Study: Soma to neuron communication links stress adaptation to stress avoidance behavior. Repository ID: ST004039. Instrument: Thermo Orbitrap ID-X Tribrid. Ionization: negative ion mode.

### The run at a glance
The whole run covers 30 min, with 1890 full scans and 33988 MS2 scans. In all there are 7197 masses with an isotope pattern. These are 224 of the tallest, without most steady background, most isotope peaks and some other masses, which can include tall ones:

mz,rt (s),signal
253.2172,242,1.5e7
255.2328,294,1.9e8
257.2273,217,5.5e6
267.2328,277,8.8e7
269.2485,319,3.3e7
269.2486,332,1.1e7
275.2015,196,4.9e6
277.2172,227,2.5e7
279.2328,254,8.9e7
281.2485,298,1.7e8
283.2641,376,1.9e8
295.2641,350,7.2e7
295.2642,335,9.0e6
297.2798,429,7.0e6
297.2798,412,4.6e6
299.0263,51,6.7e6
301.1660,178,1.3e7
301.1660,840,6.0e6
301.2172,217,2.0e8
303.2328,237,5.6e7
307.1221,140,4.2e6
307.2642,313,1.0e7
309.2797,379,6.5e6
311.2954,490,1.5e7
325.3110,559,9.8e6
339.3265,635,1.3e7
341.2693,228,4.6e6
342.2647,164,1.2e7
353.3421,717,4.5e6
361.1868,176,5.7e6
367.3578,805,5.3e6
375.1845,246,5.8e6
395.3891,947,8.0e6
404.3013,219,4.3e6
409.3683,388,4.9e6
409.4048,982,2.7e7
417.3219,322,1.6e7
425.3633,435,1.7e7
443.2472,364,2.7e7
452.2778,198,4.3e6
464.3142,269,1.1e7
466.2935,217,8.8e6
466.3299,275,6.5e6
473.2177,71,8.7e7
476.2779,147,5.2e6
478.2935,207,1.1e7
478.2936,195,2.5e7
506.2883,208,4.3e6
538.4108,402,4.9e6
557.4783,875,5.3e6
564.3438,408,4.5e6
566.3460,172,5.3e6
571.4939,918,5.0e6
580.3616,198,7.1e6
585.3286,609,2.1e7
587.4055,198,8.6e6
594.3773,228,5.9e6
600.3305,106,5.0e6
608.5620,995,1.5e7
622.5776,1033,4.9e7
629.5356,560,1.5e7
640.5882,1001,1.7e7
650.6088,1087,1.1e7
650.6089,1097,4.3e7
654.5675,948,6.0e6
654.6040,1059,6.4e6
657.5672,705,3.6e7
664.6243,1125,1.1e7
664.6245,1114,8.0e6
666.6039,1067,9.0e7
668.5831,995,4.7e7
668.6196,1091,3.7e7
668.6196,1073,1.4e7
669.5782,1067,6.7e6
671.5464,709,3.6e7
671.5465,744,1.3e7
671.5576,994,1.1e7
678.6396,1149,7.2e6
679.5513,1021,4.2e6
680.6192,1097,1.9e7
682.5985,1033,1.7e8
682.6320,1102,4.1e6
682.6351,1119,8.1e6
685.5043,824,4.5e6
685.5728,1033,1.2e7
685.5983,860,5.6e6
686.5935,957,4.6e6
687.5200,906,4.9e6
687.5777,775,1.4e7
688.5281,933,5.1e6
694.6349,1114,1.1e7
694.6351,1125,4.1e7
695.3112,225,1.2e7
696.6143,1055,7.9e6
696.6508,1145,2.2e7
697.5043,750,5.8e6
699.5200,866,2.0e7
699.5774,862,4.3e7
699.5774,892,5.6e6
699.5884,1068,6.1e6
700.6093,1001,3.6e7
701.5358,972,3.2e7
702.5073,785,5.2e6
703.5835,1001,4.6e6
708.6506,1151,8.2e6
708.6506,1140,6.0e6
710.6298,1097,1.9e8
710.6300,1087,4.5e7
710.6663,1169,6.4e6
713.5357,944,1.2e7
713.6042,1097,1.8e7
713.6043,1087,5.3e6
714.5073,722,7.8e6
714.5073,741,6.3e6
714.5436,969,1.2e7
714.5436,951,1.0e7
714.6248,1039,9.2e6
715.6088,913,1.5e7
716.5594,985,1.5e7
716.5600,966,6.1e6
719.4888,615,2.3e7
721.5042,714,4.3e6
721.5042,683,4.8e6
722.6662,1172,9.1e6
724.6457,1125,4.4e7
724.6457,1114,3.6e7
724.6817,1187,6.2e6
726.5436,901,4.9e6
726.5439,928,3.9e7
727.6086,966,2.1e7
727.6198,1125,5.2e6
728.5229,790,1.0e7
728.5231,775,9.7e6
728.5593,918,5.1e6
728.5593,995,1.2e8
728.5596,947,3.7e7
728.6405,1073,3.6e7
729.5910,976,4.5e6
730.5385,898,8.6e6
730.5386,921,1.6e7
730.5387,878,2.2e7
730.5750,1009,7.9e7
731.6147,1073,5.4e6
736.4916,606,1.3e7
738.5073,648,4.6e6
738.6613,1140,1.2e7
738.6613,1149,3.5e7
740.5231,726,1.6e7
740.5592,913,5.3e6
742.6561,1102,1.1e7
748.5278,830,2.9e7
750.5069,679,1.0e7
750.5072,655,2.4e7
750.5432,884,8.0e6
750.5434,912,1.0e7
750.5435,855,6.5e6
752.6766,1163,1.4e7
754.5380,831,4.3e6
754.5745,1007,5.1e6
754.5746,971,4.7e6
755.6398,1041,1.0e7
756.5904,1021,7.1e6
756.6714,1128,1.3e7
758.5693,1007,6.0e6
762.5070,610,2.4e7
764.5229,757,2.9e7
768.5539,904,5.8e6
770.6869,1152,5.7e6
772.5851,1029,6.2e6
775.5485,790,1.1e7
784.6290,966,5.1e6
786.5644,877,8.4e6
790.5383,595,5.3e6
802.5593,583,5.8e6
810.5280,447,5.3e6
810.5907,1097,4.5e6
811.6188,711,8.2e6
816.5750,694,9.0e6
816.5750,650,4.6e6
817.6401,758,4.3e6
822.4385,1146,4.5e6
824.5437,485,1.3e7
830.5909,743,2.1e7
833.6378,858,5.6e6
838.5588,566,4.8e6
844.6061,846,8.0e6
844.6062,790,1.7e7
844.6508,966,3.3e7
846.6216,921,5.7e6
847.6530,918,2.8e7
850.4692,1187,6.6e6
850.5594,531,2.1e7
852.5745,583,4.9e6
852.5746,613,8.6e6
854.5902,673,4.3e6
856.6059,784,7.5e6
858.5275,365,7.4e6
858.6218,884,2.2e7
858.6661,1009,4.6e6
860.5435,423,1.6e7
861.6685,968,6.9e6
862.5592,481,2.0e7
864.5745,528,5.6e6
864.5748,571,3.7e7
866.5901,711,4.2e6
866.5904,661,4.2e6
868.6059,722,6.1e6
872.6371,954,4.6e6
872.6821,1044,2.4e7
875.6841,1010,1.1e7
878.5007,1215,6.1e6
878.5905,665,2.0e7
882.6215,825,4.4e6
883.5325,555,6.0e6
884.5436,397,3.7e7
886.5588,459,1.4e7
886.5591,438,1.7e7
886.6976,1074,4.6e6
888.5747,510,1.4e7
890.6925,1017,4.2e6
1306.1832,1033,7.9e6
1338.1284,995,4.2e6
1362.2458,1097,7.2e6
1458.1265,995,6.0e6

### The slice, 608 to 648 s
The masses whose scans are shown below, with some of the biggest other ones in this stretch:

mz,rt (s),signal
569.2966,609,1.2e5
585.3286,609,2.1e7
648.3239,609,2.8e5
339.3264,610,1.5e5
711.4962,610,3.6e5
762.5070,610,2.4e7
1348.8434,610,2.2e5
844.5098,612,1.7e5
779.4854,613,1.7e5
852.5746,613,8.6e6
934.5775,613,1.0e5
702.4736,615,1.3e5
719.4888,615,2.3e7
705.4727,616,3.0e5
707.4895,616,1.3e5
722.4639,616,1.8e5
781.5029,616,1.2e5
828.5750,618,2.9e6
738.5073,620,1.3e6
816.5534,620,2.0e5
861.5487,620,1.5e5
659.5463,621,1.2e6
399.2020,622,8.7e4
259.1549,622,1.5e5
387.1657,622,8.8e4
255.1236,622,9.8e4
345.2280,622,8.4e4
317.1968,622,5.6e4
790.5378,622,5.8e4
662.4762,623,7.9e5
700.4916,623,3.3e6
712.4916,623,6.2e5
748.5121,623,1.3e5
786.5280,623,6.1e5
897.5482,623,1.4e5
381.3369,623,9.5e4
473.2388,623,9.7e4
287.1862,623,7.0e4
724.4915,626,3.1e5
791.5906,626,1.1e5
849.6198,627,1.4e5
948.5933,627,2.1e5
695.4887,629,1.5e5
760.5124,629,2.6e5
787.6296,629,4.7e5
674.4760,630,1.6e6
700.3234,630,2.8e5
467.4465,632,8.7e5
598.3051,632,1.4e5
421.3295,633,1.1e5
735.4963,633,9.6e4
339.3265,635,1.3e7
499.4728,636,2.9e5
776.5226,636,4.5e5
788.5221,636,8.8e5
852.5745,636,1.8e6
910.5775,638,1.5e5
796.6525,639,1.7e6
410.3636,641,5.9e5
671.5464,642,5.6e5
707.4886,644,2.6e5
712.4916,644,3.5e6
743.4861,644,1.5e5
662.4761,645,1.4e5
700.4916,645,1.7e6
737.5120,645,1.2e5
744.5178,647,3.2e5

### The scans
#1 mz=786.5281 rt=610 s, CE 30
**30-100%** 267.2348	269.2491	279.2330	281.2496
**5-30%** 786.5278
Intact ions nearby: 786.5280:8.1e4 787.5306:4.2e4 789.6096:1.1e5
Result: Ion formula probably C42H77NO10P-. (p = 0.61).
Assigned peaks: 786.5278 = C42H77NO10P- precursor; 279.2330 = C18H31O2-; 269.2491 = C17H33O2-

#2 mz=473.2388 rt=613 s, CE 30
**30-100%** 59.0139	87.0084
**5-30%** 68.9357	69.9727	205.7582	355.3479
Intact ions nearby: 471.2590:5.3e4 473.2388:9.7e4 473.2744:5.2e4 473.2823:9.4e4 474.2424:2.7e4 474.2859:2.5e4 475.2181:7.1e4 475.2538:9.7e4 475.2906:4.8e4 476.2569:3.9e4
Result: Ion formula probably C23H37O10-. This ion alone may not settle the call. (p = 0.74) The spectrum may be mixed.
Assigned peaks: 87.0084 = C3H3O3-; 59.0139 = C2H3O2-

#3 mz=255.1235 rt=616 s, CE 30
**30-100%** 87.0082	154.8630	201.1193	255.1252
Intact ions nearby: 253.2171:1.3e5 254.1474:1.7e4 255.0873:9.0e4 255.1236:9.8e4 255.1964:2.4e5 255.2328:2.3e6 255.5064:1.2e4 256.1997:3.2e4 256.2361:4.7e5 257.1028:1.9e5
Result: Ion formula probably C13H19O5-. The spectrum may be mixed.

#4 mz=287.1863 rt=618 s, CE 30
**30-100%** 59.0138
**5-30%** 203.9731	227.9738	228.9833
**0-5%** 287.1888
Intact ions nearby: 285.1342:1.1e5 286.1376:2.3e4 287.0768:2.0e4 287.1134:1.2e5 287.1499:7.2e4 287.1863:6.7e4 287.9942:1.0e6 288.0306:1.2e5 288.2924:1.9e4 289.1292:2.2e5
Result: Ion formula probably C15H27O5-. This ion alone may not settle the call. (p = 0.86) The spectrum may be mixed.
Assigned peaks: 287.1888 = C15H27O5- precursor; 59.0138 = C2H3O2-

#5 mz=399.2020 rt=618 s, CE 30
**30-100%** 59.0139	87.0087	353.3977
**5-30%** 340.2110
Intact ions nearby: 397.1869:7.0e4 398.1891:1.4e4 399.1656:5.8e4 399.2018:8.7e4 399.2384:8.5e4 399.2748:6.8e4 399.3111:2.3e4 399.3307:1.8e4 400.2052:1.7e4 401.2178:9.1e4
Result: Ion formula probably C20H31O8-. (p = 0.89) The spectrum may be mixed.
Assigned peaks: 87.0087 = C3H3O3-; 59.0139 = C2H3O2-

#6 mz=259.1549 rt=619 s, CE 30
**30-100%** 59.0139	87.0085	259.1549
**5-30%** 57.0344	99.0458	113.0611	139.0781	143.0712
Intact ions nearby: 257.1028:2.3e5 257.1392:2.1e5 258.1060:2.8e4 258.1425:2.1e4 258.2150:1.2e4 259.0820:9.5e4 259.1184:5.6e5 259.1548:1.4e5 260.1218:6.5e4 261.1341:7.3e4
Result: Ion formula C13H23O5-; adduct and structure open. (p = 1.00).
Assigned peaks: 259.1549 = C13H23O5- precursor; 143.0712 = C7H11O3-; 113.0611 = C6H9O2-; 99.0458 = C5H7O2-; 87.0085 = C3H3O3-; 59.0139 = C2H3O2-; 57.0344 = C3H5O-

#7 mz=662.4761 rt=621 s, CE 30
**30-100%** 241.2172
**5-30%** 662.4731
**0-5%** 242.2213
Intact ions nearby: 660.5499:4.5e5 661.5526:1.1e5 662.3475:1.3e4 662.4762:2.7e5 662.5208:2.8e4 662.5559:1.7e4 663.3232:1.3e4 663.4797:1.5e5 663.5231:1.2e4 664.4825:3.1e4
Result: Level 3: PE 15:0_15:0 | C35H70NO8P | [M-H]-. Branching and the place of the chain on the backbone are not determined.
Assigned peaks: 662.4731 = C35H69NO8P- precursor; 241.2172 = C15H29O2-

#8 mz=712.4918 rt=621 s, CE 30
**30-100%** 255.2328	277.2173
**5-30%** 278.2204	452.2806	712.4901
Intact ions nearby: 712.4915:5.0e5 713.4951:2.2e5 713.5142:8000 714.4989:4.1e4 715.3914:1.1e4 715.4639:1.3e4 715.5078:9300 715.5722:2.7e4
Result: Lipid: PE 16:0_18:3 (C39H72NO8P, [M-H]-).
Assigned peaks: 712.4901 = C39H71NO8P- precursor; 277.2173 = C18H29O2-; 255.2328 = C16H31O2-

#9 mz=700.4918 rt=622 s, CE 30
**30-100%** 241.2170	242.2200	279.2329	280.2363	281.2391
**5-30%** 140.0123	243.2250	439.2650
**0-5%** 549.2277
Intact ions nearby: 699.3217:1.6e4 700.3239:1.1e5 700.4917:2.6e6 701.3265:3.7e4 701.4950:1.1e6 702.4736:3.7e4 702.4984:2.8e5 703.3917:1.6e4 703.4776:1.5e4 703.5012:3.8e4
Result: PE 15:0_18:2, C38H72NO8P, [M-H]-; phosphatidylethanolamine by its class-specific fragments. Chain lengths come from the fragments; sn-positions and double-bond positions are open.
Assigned peaks: 279.2329 = C18H31O2-; 241.2170 = C15H29O2-; 140.0123 = C2H7NO4P-

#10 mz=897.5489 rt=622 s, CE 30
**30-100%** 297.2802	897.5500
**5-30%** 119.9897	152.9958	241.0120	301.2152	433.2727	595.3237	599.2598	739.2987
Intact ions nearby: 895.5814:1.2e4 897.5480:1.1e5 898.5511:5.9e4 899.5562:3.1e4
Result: Ion formula C48H82O13P-; adduct and structure open. (p = 1.00).
Assigned peaks: 897.5500 = C48H82O13P- precursor; 595.3237 = C28H52O11P-; 433.2727 = C22H42O6P-; 297.2802 = C19H37O2-; 241.0120 = C6H10O8P-; 152.9958 = C3H6O5P-

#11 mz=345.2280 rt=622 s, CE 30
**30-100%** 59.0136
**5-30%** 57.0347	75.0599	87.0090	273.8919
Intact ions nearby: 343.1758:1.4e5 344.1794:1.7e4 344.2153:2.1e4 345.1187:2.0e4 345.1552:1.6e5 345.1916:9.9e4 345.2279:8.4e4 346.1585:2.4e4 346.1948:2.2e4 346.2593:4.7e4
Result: Ion formula C18H33O6-; adduct and structure open. (p = 0.97).
Assigned peaks: 87.0090 = C3H3O3-; 59.0136 = C2H3O2-; 57.0347 = C3H5O-

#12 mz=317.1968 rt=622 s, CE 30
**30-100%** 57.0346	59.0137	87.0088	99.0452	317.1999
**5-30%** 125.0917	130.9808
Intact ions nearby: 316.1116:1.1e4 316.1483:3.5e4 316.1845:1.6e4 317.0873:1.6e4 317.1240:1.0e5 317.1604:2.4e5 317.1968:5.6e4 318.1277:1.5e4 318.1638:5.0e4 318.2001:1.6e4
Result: Ion formula C16H29O6-; adduct and structure open. (p = 0.98).
Assigned peaks: 317.1999 = C16H29O6- precursor; 99.0452 = C5H7O2-; 87.0088 = C3H3O3-; 59.0137 = C2H3O2-; 57.0346 = C3H5O-

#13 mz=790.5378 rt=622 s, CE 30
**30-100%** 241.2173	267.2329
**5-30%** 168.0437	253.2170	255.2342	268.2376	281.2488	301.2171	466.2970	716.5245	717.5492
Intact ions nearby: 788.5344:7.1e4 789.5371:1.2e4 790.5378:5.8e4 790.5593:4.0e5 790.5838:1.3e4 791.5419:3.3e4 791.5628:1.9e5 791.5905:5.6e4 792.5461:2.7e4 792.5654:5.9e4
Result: Ion formula probably C45H77NO8P-. (p = 0.64) The spectrum may be mixed.
Assigned peaks: 466.2970 = C29H40NO4-; 301.2171 = C20H29O2-; 281.2488 = C18H33O2-; 267.2329 = C17H31O2-; 253.2170 = C16H29O2-; 241.2173 = C15H29O2-; 168.0437 = C4H11NO4P-

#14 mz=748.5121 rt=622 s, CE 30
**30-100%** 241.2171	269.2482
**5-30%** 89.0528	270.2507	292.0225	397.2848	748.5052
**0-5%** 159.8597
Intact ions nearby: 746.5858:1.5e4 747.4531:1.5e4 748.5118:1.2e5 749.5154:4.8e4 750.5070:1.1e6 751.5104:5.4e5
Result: Ion formula probably C39H75NO10P-. (p = 0.59).
Assigned peaks: 748.5052 = C39H75NO10P- precursor; 292.0225 = C9H11NO8P-; 269.2482 = C17H33O2-; 241.2171 = C15H29O2-

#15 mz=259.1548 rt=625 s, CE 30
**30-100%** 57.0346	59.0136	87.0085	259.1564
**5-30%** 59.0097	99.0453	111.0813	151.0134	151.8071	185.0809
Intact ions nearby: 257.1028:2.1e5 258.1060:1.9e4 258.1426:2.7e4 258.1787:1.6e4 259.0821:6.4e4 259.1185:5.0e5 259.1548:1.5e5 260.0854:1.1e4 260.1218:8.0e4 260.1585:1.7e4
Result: Ion formula C13H23O5-; adduct and structure open. (p = 0.99).
Assigned peaks: 259.1564 = C13H23O5- precursor; 185.0809 = C9H13O4-; 111.0813 = C7H11O-; 99.0453 = C5H7O2-; 87.0085 = C3H3O3-; 59.0136 = C2H3O2-; 57.0346 = C3H5O-

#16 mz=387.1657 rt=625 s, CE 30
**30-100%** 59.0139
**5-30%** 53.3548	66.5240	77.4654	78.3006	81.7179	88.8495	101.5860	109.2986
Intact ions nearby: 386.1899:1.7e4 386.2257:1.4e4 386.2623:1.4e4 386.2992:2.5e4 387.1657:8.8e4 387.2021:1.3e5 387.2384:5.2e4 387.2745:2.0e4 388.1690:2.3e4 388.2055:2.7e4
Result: Ion formula C18H27O9-; adduct and structure open. A better scan would help confirm this. Much of the strong signal is not assigned to this ion. The spectrum may be mixed.

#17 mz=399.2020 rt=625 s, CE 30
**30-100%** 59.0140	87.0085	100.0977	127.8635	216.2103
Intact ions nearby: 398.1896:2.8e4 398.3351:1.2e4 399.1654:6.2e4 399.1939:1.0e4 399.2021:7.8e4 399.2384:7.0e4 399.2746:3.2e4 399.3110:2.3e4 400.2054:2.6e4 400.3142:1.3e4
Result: Ion formula probably C20H31O8-. (p = 0.89) The spectrum may be mixed.
Assigned peaks: 87.0085 = C3H3O3-; 59.0140 = C2H3O2-

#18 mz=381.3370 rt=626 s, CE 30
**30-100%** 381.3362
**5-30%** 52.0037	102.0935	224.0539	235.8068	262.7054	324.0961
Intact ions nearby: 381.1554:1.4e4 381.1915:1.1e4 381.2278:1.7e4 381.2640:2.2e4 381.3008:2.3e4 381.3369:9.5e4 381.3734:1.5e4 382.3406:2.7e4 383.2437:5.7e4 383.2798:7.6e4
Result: Ion formula probably C24H45O3-. A better scan would help confirm this. The spectrum may be mixed.

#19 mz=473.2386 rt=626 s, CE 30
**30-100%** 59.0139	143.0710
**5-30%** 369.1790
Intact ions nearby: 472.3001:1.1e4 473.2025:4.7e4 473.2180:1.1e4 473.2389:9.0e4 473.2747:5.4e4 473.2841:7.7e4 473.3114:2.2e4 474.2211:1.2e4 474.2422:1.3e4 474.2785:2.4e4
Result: Ion formula probably C23H37O10-. A better scan would help confirm this. (p = 0.71) The spectrum may be mixed.
Assigned peaks: 143.0710 = C7H11O3-; 59.0139 = C2H3O2-

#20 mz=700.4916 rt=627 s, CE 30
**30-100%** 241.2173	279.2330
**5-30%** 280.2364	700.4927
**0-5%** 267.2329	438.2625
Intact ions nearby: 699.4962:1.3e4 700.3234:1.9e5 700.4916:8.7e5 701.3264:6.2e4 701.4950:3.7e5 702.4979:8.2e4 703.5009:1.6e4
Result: Lipid: PE 15:0_18:2 (C38H72NO8P, [M-H]-). Chain lengths come from the fragments; sn-positions and double-bond positions are open.
Assigned peaks: 700.4927 = C38H71NO8P- precursor; 438.2625 = C20H41NO7P-; 279.2330 = C18H31O2-; 267.2329 = C17H31O2-; 241.2173 = C15H29O2-

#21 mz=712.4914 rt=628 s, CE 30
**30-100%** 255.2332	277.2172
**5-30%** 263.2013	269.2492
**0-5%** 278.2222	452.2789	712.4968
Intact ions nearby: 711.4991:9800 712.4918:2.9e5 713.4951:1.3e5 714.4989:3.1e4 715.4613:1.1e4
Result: [M-H]- of PE 16:0_18:3, C39H72NO8P (rule-based lipid annotation). Double-bond positions are not determined.
Assigned peaks: 712.4968 = C39H71NO8P- precursor; 452.2789 = C21H43NO7P-; 277.2172 = C18H29O2-; 269.2492 = C17H33O2-; 263.2013 = C17H27O2-; 255.2332 = C16H31O2-

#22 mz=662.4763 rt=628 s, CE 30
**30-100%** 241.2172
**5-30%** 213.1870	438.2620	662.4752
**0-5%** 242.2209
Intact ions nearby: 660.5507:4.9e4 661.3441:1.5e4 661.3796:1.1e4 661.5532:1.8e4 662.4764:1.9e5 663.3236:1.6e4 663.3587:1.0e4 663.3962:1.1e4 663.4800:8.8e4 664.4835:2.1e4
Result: Lipid PE 30:0 (C35H70NO8P, [M-H]-); chains and positions are not fixed. (p = 0.98).
Assigned peaks: 662.4752 = C35H69NO8P- precursor; 438.2620 = C20H41NO7P-; 241.2172 = C15H29O2-

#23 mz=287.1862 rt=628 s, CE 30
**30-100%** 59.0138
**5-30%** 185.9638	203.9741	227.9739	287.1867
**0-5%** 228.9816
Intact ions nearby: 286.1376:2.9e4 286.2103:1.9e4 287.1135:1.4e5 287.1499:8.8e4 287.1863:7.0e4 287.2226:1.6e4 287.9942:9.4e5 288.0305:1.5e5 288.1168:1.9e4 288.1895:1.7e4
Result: Ion formula C15H27O5-; adduct and structure open. This ion alone may not settle the call. (p = 0.94).
Assigned peaks: 287.1867 = C15H27O5- precursor; 59.0138 = C2H3O2-

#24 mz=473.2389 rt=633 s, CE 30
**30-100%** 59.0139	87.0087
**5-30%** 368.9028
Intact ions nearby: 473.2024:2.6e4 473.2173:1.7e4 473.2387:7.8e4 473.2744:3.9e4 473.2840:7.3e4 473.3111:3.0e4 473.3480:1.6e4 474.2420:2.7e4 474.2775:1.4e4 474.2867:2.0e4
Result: Ion formula probably C23H37O10-. This ion alone may not settle the call. (p = 0.78) The spectrum may be mixed.
Assigned peaks: 87.0087 = C3H3O3-; 59.0139 = C2H3O2-

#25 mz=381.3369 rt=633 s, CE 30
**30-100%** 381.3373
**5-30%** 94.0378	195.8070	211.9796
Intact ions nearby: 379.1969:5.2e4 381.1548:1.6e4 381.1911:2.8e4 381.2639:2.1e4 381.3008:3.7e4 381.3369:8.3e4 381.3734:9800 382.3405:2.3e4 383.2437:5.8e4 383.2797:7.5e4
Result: Ion formula probably C24H45O3-. A better scan would help confirm this. The spectrum may be mixed.

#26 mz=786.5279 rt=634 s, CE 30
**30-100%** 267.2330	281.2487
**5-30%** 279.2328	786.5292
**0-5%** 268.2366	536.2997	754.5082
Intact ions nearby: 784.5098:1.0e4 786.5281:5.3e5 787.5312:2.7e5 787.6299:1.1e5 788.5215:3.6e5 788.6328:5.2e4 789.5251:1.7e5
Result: Ion formula probably C42H77NO10P-. (p = 0.62).
Assigned peaks: 786.5292 = C42H77NO10P- precursor; 536.2997 = C25H47NO9P-; 281.2487 = C18H33O2-; 279.2328 = C18H31O2-; 267.2330 = C17H31O2-

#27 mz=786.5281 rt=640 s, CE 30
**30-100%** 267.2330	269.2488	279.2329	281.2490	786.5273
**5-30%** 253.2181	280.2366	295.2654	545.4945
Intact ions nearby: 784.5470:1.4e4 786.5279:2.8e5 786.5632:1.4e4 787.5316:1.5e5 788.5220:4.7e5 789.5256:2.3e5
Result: A weak lead: PS 36:2, C42H78NO10P, [M-H]-. (p = 0.61).
Assigned peaks: 786.5273 = C42H77NO10P- precursor; 545.4945 = C36H65O3-; 281.2490 = C18H33O2-; 279.2329 = C18H31O2-; 269.2488 = C17H33O2-; 267.2330 = C17H31O2-; 253.2181 = C16H29O2-

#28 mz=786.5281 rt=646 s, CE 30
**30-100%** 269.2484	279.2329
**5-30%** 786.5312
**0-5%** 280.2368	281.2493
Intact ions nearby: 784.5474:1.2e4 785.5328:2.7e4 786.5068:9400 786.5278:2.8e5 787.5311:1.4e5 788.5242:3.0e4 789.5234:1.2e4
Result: A weak lead: PS 36:2, C42H78NO10P, [M-H]-. (p = 0.58).
Assigned peaks: 786.5312 = C42H77NO10P- precursor; 281.2493 = C18H33O2-; 279.2329 = C18H31O2-; 269.2484 = C17H33O2-

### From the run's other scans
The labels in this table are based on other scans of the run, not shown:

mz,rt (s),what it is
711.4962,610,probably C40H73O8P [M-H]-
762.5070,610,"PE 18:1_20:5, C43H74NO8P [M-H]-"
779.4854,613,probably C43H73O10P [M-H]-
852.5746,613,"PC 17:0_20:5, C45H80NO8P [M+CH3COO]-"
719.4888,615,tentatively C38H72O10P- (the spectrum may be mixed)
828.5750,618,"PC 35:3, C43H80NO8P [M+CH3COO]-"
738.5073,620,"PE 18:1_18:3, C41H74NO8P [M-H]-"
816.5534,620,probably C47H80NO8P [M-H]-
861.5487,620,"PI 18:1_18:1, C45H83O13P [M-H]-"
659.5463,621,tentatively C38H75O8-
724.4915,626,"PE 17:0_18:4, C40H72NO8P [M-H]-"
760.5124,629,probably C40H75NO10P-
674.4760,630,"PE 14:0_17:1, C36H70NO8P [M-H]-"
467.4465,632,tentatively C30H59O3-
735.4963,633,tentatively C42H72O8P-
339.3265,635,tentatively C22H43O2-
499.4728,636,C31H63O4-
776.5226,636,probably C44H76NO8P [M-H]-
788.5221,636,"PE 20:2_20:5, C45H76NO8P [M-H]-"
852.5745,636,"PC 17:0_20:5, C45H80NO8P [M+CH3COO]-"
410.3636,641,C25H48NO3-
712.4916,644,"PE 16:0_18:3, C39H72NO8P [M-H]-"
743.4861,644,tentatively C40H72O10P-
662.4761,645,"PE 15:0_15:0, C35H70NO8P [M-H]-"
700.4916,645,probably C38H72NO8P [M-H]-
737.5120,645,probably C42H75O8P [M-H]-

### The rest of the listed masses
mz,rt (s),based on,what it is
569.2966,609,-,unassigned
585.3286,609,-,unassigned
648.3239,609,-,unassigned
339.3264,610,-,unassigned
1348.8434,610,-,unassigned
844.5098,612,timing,probably [M-H+CH3COONa]- of the molecule that gives 762.5070 (PE 18:1_20:5)
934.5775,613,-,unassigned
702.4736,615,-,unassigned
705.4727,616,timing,probably [M+HCOO]- of the molecule that gives 719.4888 (tentatively C36H69O8P)
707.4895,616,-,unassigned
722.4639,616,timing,probably [M+NO3]- of the molecule that gives 719.4888 (tentatively C36H69O8P)
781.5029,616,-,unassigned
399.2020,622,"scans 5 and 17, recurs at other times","tentatively C20H31O8- (the spectrum may be mixed) (perhaps background, or a peak's tail)"
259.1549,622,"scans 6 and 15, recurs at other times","C13H23O5- (perhaps background, or a peak's tail)"
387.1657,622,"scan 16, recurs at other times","probably C18H27O9- (the spectrum may be mixed) (perhaps background, or a peak's tail)"
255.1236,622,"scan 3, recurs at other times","tentatively C13H19O5- (the spectrum may be mixed) (perhaps background, or a peak's tail)"
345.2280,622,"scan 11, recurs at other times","C18H33O6- (perhaps background, or a peak's tail)"
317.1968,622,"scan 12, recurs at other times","C16H29O6- (perhaps background, or a peak's tail)"
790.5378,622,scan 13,tentatively C45H77NO8P- (the spectrum may be mixed)
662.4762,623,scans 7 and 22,"PE 15:0_15:0, C35H70NO8P [M-H]-"
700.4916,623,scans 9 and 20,"PE 15:0_18:2, C38H72NO8P [M-H]-"
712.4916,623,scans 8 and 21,"PE 16:0_18:3, C39H72NO8P [M-H]-"
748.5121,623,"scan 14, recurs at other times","tentatively C39H75NO10P- (perhaps background, or a peak's tail)"
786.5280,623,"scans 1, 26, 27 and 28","tentatively PS 36:2, C42H78NO10P [M-H]-"
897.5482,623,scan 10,C48H82O13P-
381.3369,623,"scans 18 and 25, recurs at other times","tentatively C24H45O3- (the spectrum may be mixed) (perhaps background, or a peak's tail)"
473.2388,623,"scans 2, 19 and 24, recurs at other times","tentatively C23H37O10- (the spectrum may be mixed) (perhaps background, or a peak's tail)"
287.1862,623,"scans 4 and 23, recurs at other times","tentatively C15H27O5- (the spectrum may be mixed) (perhaps background, or a peak's tail)"
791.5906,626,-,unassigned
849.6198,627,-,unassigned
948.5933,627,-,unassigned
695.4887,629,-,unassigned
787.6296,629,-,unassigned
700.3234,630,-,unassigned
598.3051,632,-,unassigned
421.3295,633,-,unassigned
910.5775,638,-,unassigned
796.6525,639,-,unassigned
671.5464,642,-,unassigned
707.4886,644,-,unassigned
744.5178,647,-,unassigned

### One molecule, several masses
- At 610 s, 2 masses probably come from one molecule, PE 18:1_20:5 (C43H74NO8P): 762.5070 [M-H]- and 844.5098 [M-H+CH3COONa]-.
- At 615 s, 3 masses probably come from one molecule, C36H69O8P: 719.4888 [M+CH3COO]-, 705.4727 [M+HCOO]- and 722.4639 [M+NO3]-.